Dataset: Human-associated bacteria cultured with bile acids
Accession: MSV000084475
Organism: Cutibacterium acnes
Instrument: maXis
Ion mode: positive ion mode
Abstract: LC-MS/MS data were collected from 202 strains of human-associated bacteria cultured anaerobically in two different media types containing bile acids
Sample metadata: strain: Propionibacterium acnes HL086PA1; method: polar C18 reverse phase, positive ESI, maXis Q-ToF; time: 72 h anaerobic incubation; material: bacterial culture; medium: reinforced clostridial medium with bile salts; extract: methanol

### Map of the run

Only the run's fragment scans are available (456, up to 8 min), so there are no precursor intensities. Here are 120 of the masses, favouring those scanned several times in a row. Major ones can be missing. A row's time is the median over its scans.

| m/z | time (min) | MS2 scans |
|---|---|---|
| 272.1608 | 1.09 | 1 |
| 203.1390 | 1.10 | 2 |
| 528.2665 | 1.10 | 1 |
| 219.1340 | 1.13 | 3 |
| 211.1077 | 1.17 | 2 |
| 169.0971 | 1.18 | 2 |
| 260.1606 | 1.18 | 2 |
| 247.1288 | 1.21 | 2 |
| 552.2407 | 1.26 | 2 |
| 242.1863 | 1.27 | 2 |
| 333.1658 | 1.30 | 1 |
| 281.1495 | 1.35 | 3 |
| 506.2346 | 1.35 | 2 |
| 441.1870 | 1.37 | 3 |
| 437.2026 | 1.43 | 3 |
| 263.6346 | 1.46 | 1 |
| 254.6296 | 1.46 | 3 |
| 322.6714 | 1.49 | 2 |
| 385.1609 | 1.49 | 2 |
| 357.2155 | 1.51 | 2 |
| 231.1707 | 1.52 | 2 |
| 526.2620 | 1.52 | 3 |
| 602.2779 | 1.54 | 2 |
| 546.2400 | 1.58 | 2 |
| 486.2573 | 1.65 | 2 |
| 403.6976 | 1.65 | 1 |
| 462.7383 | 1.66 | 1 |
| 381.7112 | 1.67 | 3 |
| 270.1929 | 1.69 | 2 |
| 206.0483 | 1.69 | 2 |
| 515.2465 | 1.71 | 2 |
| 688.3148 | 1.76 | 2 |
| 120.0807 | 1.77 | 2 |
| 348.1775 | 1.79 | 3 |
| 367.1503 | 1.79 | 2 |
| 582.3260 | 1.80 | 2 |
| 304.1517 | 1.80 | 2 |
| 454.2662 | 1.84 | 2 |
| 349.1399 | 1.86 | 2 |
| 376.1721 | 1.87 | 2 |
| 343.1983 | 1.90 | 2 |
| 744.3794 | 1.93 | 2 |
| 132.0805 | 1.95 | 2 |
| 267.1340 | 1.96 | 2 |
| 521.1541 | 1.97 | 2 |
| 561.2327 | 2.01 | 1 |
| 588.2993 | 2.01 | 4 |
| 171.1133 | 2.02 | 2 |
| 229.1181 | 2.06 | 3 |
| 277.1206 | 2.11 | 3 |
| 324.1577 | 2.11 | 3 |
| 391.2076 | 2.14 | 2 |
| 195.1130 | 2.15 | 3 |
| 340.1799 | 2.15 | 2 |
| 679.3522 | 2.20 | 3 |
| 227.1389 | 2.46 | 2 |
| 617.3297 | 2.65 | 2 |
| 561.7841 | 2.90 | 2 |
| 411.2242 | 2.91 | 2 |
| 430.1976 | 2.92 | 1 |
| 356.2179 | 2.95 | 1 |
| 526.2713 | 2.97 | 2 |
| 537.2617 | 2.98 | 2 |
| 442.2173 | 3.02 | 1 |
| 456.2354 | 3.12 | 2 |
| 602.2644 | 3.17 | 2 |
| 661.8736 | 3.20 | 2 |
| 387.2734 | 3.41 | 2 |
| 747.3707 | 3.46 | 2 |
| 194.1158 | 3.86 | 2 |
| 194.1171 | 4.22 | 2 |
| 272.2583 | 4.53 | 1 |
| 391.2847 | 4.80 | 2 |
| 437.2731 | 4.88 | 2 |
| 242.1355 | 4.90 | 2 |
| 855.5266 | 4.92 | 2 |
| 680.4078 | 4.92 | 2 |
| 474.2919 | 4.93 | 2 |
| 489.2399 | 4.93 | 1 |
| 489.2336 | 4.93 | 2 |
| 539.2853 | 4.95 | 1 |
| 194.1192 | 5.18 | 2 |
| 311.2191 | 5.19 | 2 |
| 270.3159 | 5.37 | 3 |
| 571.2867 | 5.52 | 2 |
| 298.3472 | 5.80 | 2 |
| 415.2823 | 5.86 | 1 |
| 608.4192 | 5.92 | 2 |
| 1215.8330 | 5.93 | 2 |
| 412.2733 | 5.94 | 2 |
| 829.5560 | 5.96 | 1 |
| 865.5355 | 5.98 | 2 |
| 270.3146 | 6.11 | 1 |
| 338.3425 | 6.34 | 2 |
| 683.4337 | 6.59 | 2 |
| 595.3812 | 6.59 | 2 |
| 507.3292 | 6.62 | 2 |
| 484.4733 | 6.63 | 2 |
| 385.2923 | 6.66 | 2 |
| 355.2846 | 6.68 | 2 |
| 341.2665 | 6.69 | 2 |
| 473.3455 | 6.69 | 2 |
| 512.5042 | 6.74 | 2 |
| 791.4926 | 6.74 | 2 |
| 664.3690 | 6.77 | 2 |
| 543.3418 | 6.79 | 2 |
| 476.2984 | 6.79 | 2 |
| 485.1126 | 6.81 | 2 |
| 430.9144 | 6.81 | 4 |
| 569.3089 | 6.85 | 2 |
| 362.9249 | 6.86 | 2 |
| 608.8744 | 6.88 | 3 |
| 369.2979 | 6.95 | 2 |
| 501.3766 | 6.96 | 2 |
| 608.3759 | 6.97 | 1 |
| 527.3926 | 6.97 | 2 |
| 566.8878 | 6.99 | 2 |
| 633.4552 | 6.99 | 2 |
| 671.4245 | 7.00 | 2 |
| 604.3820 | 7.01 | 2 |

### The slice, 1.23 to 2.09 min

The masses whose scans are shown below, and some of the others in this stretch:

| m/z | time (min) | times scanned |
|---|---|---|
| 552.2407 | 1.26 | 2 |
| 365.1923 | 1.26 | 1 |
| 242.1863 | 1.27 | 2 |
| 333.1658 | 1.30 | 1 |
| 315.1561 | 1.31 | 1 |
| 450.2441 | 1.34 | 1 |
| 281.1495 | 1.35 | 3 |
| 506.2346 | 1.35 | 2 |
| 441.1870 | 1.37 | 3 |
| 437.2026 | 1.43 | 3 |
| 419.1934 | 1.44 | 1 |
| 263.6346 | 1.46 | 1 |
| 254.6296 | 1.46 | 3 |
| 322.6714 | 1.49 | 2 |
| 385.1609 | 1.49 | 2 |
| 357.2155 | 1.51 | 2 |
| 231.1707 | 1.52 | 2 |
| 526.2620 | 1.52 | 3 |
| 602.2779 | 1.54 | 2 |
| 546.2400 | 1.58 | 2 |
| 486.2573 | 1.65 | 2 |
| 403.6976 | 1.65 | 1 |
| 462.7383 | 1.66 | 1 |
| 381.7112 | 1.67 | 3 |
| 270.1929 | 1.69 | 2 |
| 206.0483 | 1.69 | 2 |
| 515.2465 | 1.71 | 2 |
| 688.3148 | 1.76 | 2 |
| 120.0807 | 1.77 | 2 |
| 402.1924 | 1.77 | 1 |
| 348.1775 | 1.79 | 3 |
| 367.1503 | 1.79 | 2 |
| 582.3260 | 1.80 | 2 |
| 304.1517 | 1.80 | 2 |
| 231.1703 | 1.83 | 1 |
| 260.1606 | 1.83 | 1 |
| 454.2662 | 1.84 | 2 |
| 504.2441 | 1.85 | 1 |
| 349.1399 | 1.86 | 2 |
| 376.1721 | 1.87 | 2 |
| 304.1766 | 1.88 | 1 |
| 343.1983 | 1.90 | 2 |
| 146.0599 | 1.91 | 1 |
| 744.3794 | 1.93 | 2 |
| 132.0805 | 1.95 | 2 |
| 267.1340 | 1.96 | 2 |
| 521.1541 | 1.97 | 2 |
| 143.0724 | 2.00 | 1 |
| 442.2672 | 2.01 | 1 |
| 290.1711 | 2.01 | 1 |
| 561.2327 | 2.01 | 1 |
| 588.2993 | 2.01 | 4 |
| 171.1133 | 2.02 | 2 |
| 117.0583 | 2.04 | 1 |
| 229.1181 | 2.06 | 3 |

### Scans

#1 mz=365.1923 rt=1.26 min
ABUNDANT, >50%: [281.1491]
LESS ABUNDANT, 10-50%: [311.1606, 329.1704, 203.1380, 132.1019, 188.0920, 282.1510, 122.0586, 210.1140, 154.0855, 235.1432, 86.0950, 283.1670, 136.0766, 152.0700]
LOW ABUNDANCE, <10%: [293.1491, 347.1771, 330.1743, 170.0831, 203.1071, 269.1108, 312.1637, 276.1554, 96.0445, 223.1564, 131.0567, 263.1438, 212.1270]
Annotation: Likely formula C15H28N2O8 ([M+H]+, ion C15H29N2O8+). Confidence 0.80.
Peak formulas, by exact mass: 329.1704: C15H25N2O6+ (2 H2O lost); 311.1606: C15H23N2O5+ (3 H2O lost); 293.1491: C15H21N2O4+; 281.1491: C14H21N2O4+; 235.1432: C13H19N2O2+; 212.1270: C11H18NO3+; 203.1380: C9H19N2O3+; 203.1071: C13H15O2+; 188.0920: C8H14NO4+; 154.0855: C8H12NO2+; 152.0700: C8H10NO2+; 132.1019: C6H14NO2+; 96.0445: C5H6NO+

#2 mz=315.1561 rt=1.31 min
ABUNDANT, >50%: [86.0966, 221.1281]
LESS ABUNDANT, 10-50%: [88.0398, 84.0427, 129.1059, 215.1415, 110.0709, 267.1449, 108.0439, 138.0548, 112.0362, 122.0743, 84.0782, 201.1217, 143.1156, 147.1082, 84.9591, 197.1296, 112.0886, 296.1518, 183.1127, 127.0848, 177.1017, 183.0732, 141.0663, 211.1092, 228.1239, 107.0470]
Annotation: Best ion formula, uncertain: C14H23N2O6+. This scan alone may not settle the call.

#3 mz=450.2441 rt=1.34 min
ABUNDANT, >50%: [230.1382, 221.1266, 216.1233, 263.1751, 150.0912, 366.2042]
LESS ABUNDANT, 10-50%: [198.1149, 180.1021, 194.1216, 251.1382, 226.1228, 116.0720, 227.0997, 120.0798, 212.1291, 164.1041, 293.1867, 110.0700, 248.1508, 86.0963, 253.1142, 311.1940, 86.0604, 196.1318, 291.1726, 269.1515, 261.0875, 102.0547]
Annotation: By mass alone: 150.0912 C9H12NO+, 120.0798 C8H10N+, 102.0547 C4H8NO2+, 86.0963 C5H12N+, 86.0604 C4H8NO+. Possible markers: 120.0798 (phenylalanine immonium), 86.0963 (leucine or isoleucine immonium). Formula: undetermined. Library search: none.

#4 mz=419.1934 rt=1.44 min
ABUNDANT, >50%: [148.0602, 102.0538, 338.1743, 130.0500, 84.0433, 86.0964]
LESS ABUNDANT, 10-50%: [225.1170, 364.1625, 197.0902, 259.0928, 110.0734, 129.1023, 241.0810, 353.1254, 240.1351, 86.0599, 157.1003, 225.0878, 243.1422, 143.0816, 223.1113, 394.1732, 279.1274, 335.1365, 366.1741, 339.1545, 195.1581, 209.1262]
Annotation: By mass alone: 157.1003 C12H13+, 130.0500 C5H8NO3+, 129.1023 C6H13N2O+, 102.0538 C4H8NO2+, 86.0964 C5H12N+, 86.0599 C4H8NO+, 84.0433 C4H6NO+. Possible markers: 86.0964 (leucine or isoleucine immonium), 84.0433 (glutamate or glutamine fragment). Formula: undetermined. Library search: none.

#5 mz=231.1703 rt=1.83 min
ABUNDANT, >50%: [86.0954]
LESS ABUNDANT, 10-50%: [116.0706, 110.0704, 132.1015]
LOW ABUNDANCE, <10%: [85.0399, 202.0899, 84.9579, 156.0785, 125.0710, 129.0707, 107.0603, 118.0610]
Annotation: Likely formula C11H22N2O3 ([M+H]+, ion C11H23N2O3+). Confidence 0.89. Class: Carboxylic acids and derivatives.
Peak formulas, by exact mass: 132.1015: C6H14NO2+ (C5H9NO lost); 125.0710: C6H9N2O+; 116.0706: C5H10NO2+; 107.0603: C6H7N2+; 86.0954: C5H12N+; 85.0399: C3H5N2O+

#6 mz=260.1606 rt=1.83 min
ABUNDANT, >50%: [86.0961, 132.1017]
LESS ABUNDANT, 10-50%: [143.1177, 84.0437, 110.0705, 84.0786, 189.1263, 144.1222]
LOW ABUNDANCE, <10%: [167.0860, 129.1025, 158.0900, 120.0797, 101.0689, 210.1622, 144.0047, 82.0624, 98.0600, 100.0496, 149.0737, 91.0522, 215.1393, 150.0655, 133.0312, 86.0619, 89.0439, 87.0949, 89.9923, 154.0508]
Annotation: Likely formula C11H21N3O4 ([M+H]+, ion C11H22N3O4+). Confidence 0.80. Class: Carboxylic acids and derivatives.
Peak formulas, by exact mass: 215.1393: C10H19N2O3+ (CH3NO lost); 189.1263: C11H15N3+•; 143.1177: C7H15N2O+; 132.1017: C6H14NO2+; 129.1025: C6H13N2O+; 120.0797: C8H10N+; 110.0705: C5H8N3+; 100.0496: C3H6N3O+; 98.0600: C5H8NO+; 86.0961: C5H12N+; 84.0437: C4H6NO+
Possible structures for C11H21N3O4 [M+H]+ (probability): 19% Gly-Ala-Ile, CCC(C)C(NC(=O)C(C)NC(=O)CN)C(=O)O; 5% Ala-Gly-Ile, CCC(C)C(NC(=O)CNC(=O)C(C)N)C(=O)O; 3% Gly-Ile-Ala, CCC(C)C(NC(=O)CN)C(=O)NC(C)C(=O)O; 73% other

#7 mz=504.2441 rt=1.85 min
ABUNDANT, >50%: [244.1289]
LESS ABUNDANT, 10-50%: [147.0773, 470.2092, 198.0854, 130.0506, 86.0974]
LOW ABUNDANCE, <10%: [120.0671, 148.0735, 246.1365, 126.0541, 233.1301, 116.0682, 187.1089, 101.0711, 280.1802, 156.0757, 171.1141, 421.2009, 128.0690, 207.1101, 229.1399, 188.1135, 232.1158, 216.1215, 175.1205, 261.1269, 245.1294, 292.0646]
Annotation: Ion formula C24H34N5O7+; adduct and structure open. This scan alone may not settle the call.

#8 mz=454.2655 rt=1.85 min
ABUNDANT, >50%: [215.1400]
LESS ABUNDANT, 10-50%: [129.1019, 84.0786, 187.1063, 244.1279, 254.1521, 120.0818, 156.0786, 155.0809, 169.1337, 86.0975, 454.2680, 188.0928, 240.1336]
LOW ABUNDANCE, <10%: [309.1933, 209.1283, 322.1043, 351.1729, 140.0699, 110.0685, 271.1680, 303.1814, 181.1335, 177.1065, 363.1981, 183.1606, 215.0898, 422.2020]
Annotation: Likely formula C21H35N5O6 ([M+H]+, ion C21H36N5O6+). This scan alone may not settle the call. Confidence 0.90.
Peak formulas, by exact mass: 454.2680: precursor; 303.1814: C16H23N4O2+; 271.1680: C18H23O2+; 254.1521: C14H22O4+•; 244.1279: C10H18N3O4+; 240.1336: C11H18N3O3+; 215.1400: C13H17N3+•; 215.0898: C10H15O5+; 209.1283: C11H17N2O2+; 188.0928: C9H10N5+; 187.1063: C8H15N2O3+; 183.1606: C9H19N4+; 181.1335: C10H17N2O+; 169.1337: C9H17N2O+; 155.0809: C7H11N2O2+; 140.0699: C7H10NO2+; 129.1019: C6H13N2O+
Possible structures for C21H35N5O6 [M+H]+ (probability): 18% CC(C)C(NC(=O)C1CCCN1C(=O)C(CCCCN)NC(=O)C1CCC(=O)N1)C(=O)O (in silico); 82% other

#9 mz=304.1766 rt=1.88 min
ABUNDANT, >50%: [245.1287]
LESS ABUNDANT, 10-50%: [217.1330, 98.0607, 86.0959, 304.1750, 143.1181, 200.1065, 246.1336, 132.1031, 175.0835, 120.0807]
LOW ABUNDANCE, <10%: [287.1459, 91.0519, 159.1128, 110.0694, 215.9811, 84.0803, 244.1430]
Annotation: Likely N=C(N)NCCCC1NC(=O)C(Cc2ccccc2)NC1=O or a close isomer (C15H21N5O2, [M+H]+). Confidence 0.73. Class: Carboxylic acids and derivatives.
Peak formulas, by exact mass: 304.1750: precursor; 245.1287: C14H17N2O2+ (CH5N3 lost); 244.1430: C14H18N3O+ (CH4N2O lost); 217.1330: C13H17N2O+ (C2H5N3O lost); 200.1065: C13H14NO+; 159.1128: C7H15N2O2+; 143.1181: C7H15N2O+; 120.0807: C8H10N+; 98.0607: C5H8NO+; 86.0959: C5H12N+; 84.0803: C5H10N+

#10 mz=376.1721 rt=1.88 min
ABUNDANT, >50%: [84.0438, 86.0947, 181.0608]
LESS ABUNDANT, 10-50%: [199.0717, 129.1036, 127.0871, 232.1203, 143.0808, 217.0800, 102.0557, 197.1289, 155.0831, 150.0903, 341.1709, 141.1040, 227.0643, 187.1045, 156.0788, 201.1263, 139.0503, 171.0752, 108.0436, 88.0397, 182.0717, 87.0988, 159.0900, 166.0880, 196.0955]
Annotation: Best ion formula, uncertain: C15H26N3O8+. Confidence 0.53.
Peak formulas, by exact mass: 232.1203: C13H16N2O2+•; 227.0643: C9H11N2O5+; 217.0800: C8H13N2O5+; 201.1263: C14H17O+; 199.0717: C8H11N2O4+; 197.1289: C10H17N2O2+; 196.0955: C10H14NO3+; 182.0717: C11H8N3+; 181.0608: C8H9N2O3+; 171.0752: C7H11N2O3+; 150.0903: C9H12NO+; 143.0808: C6H11N2O2+; 139.0503: C6H7N2O2+; 127.0871: C6H11N2O+; 108.0436: C6H6NO+; 102.0557: C4H8NO2+; 88.0397: C3H6NO2+; 84.0438: C4H6NO+
Possible structures for C15H25N3O8 [M+H]+ (probability): 14% Glu-Asp-Leu, CC(C)CC(NC(=O)C(CC(=O)O)NC(=O)C(N)CCC(=O)O)C(=O)O; 7% Glu-Asp-Ile, CCC(C)C(NC(=O)C(CC(=O)O)NC(=O)C(N)CCC(=O)O)C(=O)O; 7% Asp-Glu-Leu, CC(C)CC(NC(=O)C(CCC(=O)O)NC(=O)C(N)CC(=O)O)C(=O)O; 5% Asp-Glu-Ile, CCC(C)C(NC(=O)C(CCC(=O)O)NC(=O)C(N)CC(=O)O)C(=O)O; 67% other

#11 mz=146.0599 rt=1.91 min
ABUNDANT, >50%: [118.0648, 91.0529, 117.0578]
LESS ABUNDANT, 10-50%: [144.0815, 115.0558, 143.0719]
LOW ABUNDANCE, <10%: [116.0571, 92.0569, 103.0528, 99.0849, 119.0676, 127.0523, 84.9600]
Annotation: Ion formula C9H8NO+; adduct and structure open. Confidence 0.98. Class: Indoles and derivatives. This scan alone may not settle the call.
Peak formulas, by exact mass: 118.0648: C8H8N+ (CO lost); 117.0578: C8H7N+•

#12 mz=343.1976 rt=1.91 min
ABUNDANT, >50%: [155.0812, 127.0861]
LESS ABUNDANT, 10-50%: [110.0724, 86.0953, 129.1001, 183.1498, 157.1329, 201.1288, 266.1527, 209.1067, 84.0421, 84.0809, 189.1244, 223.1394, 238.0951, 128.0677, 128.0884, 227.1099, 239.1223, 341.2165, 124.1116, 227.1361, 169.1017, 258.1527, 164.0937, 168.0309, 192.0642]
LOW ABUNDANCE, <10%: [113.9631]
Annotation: Best ion formula, uncertain: C15H27N4O5+. Confidence 0.79.
Peak formulas, by exact mass: 238.0951: C11H14N2O4+•; 223.1394: C7H19N4O4+; 209.1067: C14H13N2+; 189.1244: C11H15N3+•; 183.1498: C10H19N2O+; 169.1017: C13H13+; 164.0937: C9H12N2O+•; 157.1329: C8H17N2O+; 155.0812: C7H11N2O2+; 127.0861: C6H11N2O+; 124.1116: C8H14N+; 86.0953: C5H12N+; 84.0809: C5H10N+

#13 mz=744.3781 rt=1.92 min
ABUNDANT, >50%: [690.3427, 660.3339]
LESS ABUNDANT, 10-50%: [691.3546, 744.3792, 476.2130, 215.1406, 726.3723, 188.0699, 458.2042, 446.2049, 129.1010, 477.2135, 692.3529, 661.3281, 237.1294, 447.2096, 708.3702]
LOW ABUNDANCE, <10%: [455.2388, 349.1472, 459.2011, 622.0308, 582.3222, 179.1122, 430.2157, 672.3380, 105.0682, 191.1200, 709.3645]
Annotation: Neutral losses: 3 H2O to 690.3427. Formula: undetermined. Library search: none.

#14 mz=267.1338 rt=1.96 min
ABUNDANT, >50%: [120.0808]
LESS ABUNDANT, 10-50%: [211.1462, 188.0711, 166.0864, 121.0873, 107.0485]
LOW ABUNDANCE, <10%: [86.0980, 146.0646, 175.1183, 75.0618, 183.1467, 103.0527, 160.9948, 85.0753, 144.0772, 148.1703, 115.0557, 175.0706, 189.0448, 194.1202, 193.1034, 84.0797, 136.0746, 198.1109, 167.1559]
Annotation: Likely formula C13H18N2O4 ([M+H]+, ion C13H19N2O4+). Confidence 0.74. Class: Carboxylic acids and derivatives.
Peak formulas, by exact mass: 198.1109: C10H16NO3+ (C3H3NO lost); 188.0711: C11H10NO2+; 175.0706: C6H11N2O4+ (C7H8 lost); 166.0864: C9H12NO2+; 136.0746: C8H10NO+; 121.0873: C8H11N+•; 120.0808: C8H10N+; 107.0485: C7H7O+; 85.0753: C4H9N2+; 84.0797: C5H10N+

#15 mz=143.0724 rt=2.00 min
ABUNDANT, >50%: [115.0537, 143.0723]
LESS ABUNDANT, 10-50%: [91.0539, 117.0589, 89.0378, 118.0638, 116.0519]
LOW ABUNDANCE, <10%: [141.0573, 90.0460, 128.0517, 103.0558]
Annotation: By mass alone: 115.0537 C9H7+, 89.0378 C7H5+. Formula: undetermined. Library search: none.

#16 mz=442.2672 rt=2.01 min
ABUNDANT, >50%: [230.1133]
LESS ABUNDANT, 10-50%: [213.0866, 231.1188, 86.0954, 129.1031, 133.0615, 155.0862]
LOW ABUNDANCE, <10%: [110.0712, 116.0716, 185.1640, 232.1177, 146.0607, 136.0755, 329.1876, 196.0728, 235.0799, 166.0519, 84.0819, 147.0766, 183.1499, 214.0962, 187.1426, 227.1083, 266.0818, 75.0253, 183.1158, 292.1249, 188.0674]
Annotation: Best ion formula, uncertain: C20H36N5O6+. Confidence 0.54.
Peak formulas, by exact mass: 292.1249: C9H18N5O6+; 230.1133: C9H16N3O4+; 214.0962: C12H12N3O+; 213.0866: C9H13N2O4+; 185.1640: C10H21N2O+; 183.1158: C14H15+; 147.0766: C5H11N2O3+; 136.0755: C8H10NO+; 110.0712: C5H8N3+; 86.0954: C5H12N+

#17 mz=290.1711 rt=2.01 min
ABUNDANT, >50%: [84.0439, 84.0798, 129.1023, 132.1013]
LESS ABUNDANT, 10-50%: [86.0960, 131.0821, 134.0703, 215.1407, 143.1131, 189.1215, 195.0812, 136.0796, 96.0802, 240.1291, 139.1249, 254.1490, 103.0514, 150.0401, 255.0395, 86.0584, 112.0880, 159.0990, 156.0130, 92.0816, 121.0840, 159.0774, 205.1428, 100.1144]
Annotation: Likely formula C12H23N3O5 ([M+H]+, ion C12H24N3O5+). Confidence 0.76.
Peak formulas, by exact mass: 254.1490: C12H20N3O3+ (2 H2O lost); 205.1428: C10H21O4+ (C2H3N3O lost); 150.0401: C4H8NO5+; 134.0703: C7H8N3+; 132.1013: C6H14NO2+; 131.0821: C5H11N2O2+; 129.1023: C6H13N2O+; 96.0802: C6H10N+; 86.0960: C5H12N+; 84.0798: C5H10N+; 84.0439: C4H6NO+

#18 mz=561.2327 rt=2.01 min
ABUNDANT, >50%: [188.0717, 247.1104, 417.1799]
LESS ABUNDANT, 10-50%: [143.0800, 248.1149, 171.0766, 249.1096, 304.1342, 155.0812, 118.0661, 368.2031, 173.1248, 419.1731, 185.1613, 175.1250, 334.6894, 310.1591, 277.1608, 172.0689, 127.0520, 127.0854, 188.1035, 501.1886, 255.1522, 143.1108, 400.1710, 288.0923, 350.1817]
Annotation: Best ion formula, uncertain: C23H38N4O10P+. This scan alone may not settle the call. Confidence 0.85.
Peak formulas, by exact mass: 419.1731: C21H28N2O5P+; 310.1591: C11H24N3O7+; 249.1096: C8H18N4O3P+; 155.0812: C7H11N2O2+; 127.0854: C6H11N2O+; 127.0520: C3H12O3P+

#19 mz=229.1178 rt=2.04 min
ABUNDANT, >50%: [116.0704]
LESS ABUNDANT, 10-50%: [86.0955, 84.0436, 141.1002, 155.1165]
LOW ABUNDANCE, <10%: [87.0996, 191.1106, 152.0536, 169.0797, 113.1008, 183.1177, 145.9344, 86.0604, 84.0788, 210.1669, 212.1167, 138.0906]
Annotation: Best ion formula, uncertain: C10H17N2O4+. Confidence 0.64. Class: Carboxylic acids and derivatives.
Peak formulas, by exact mass: 155.1165: C8H15N2O+ (C2H2O3 lost); 138.0906: C8H12NO+ (C2H5NO3 lost); 116.0704: C5H10NO2+; 86.0955: C5H12N+; 86.0604: C4H8NO+; 84.0436: C4H6NO+

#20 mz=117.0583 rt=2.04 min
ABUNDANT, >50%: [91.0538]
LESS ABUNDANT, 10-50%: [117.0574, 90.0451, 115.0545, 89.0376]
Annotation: By mass alone: 89.0376 C7H5+. Formula: undetermined. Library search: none.

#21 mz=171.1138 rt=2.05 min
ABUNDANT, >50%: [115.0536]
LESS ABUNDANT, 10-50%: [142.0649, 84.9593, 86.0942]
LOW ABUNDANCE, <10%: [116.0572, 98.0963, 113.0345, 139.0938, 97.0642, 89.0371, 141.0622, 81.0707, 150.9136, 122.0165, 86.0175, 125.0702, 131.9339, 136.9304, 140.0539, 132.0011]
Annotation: Best ion formula, uncertain: C8H15N2O2+. Some main peaks are unassigned, so the spectrum may be mixed.

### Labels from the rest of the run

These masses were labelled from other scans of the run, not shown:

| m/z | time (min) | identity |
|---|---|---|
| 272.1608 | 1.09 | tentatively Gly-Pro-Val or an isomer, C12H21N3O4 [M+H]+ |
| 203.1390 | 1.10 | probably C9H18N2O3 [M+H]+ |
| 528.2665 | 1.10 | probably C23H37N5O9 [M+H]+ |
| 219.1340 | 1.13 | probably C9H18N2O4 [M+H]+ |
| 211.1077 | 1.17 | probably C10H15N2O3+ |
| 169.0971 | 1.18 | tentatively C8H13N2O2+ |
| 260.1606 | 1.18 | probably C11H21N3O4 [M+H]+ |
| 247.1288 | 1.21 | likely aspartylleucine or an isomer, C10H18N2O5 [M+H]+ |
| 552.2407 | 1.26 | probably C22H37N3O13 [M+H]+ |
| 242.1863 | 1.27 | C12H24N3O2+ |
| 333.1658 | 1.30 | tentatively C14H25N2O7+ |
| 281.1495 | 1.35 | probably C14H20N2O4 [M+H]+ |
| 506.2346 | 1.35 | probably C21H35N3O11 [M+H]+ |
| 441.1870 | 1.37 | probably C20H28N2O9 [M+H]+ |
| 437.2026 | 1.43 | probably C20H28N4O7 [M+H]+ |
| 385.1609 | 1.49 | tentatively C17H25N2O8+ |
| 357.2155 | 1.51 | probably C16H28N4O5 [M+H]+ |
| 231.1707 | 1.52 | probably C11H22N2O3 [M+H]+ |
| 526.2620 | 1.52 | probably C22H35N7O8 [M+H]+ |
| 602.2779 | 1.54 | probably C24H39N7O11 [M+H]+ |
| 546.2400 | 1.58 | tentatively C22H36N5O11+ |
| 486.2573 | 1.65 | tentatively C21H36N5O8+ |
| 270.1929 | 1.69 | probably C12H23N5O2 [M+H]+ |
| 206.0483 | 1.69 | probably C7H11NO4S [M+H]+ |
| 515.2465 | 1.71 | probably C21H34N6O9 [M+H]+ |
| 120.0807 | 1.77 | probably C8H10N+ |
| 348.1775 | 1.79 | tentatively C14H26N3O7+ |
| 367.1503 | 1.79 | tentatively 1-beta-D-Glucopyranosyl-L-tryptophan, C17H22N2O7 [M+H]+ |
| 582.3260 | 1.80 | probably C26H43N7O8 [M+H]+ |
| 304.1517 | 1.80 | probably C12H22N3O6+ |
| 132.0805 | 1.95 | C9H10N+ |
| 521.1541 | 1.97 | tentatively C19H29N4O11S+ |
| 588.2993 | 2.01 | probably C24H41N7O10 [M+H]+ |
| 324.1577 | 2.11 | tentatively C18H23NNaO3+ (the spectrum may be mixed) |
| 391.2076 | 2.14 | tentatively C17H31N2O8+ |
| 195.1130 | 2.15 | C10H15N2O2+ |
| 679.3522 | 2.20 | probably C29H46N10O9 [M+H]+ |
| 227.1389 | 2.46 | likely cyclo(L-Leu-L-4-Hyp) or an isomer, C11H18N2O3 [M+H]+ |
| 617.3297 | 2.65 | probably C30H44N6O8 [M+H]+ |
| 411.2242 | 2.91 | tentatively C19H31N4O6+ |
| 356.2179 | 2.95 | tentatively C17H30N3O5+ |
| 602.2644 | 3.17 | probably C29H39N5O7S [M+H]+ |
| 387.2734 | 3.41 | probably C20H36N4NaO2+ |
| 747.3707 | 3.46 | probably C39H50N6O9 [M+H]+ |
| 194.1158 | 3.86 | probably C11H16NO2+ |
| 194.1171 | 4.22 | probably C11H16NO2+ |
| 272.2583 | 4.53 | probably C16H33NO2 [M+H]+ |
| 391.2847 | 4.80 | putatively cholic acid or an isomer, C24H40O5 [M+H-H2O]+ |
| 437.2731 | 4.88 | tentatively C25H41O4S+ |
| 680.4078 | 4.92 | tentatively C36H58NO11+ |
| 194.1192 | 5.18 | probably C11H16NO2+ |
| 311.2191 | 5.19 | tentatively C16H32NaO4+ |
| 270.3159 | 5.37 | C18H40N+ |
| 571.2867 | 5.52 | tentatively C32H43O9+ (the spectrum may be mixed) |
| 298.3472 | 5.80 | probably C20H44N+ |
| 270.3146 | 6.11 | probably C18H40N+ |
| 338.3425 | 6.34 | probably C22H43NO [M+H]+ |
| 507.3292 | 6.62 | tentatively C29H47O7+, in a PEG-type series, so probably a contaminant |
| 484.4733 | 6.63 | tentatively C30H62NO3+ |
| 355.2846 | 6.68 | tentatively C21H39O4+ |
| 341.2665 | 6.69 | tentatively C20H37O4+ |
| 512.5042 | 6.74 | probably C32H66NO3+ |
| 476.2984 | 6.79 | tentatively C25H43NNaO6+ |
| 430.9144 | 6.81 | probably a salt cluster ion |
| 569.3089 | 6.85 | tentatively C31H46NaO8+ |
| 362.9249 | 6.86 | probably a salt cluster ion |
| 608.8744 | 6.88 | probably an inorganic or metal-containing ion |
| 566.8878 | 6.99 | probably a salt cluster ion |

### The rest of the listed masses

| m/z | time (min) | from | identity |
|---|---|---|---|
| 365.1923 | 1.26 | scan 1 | probably C15H28N2O8 [M+H]+ |
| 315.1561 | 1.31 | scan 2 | tentatively C14H23N2O6+ |
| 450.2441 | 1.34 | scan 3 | unassigned |
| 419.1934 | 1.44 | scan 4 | unassigned |
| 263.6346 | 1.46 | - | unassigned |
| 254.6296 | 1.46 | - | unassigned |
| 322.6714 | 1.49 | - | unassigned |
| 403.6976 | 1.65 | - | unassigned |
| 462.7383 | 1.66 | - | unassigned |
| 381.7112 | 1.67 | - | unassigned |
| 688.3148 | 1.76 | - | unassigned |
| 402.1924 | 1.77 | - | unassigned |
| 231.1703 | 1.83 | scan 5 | probably C11H22N2O3 [M+H]+ |
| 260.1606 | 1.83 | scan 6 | probably C11H21N3O4 [M+H]+ |
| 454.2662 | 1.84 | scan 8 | probably C21H35N5O6 [M+H]+ |
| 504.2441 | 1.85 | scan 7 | probably C24H34N5O7+ |
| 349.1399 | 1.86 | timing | probably [M+H-H2O]+ of the molecule that gives 367.1503 (tentatively 1-beta-D-Glucopyranosyl-L-tryptophan) |
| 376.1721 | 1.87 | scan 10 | tentatively C15H26N3O8+ |
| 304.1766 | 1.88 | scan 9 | likely N=C(N)NCCCC1NC(=O)C(Cc2ccccc2)NC1=O or an isomer, C15H21N5O2 [M+H]+ |
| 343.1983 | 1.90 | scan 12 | tentatively C15H27N4O5+ |
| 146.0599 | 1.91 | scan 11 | probably C9H8NO+ |
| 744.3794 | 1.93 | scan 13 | unassigned |
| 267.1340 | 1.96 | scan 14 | probably C13H18N2O4 [M+H]+ |
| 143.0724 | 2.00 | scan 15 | unassigned |
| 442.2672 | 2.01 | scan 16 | tentatively C20H36N5O6+ |
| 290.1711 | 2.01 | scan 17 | probably C12H23N3O5 [M+H]+ |
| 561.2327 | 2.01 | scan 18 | tentatively C23H38N4O10P+ |
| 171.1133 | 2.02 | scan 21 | tentatively C8H15N2O2+ (the spectrum may be mixed) |
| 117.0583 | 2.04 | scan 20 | unassigned |
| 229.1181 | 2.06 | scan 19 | tentatively C10H17N2O4+ |
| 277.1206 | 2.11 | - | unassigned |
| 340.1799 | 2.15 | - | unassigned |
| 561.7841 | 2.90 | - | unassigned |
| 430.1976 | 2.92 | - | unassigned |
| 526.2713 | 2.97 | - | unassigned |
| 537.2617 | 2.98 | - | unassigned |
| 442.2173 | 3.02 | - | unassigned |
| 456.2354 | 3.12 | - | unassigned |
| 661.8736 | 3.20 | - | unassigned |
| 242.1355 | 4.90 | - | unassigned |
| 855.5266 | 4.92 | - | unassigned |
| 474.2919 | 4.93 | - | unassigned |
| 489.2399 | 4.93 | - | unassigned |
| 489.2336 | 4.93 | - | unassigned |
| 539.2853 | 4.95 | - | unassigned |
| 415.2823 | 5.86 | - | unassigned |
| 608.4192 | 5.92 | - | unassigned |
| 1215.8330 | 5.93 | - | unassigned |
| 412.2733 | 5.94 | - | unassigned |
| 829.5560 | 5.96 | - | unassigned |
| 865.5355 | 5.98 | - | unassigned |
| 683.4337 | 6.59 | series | probably a PEG-type polymer or detergent, one of a series with steps of C2H4O |
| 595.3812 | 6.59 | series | probably a PEG-type polymer or detergent, one of a series with steps of C2H4O |
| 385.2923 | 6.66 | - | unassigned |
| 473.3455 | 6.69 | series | probably a PEG-type polymer or detergent, one of a series with steps of C2H4O |
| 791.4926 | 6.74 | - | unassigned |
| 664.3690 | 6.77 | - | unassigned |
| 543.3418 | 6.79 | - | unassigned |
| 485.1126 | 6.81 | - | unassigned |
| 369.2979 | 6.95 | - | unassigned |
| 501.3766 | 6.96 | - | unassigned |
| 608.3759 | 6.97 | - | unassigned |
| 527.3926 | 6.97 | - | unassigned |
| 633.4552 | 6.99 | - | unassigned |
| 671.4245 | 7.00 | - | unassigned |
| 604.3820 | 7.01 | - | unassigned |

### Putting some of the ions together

- At 1.79 min, 2 masses probably come from one molecule, tentatively 1-beta-D-Glucopyranosyl-L-tryptophan (C17H22N2O7): 367.1503 [M+H]+ and 349.1399 [M+H-H2O]+.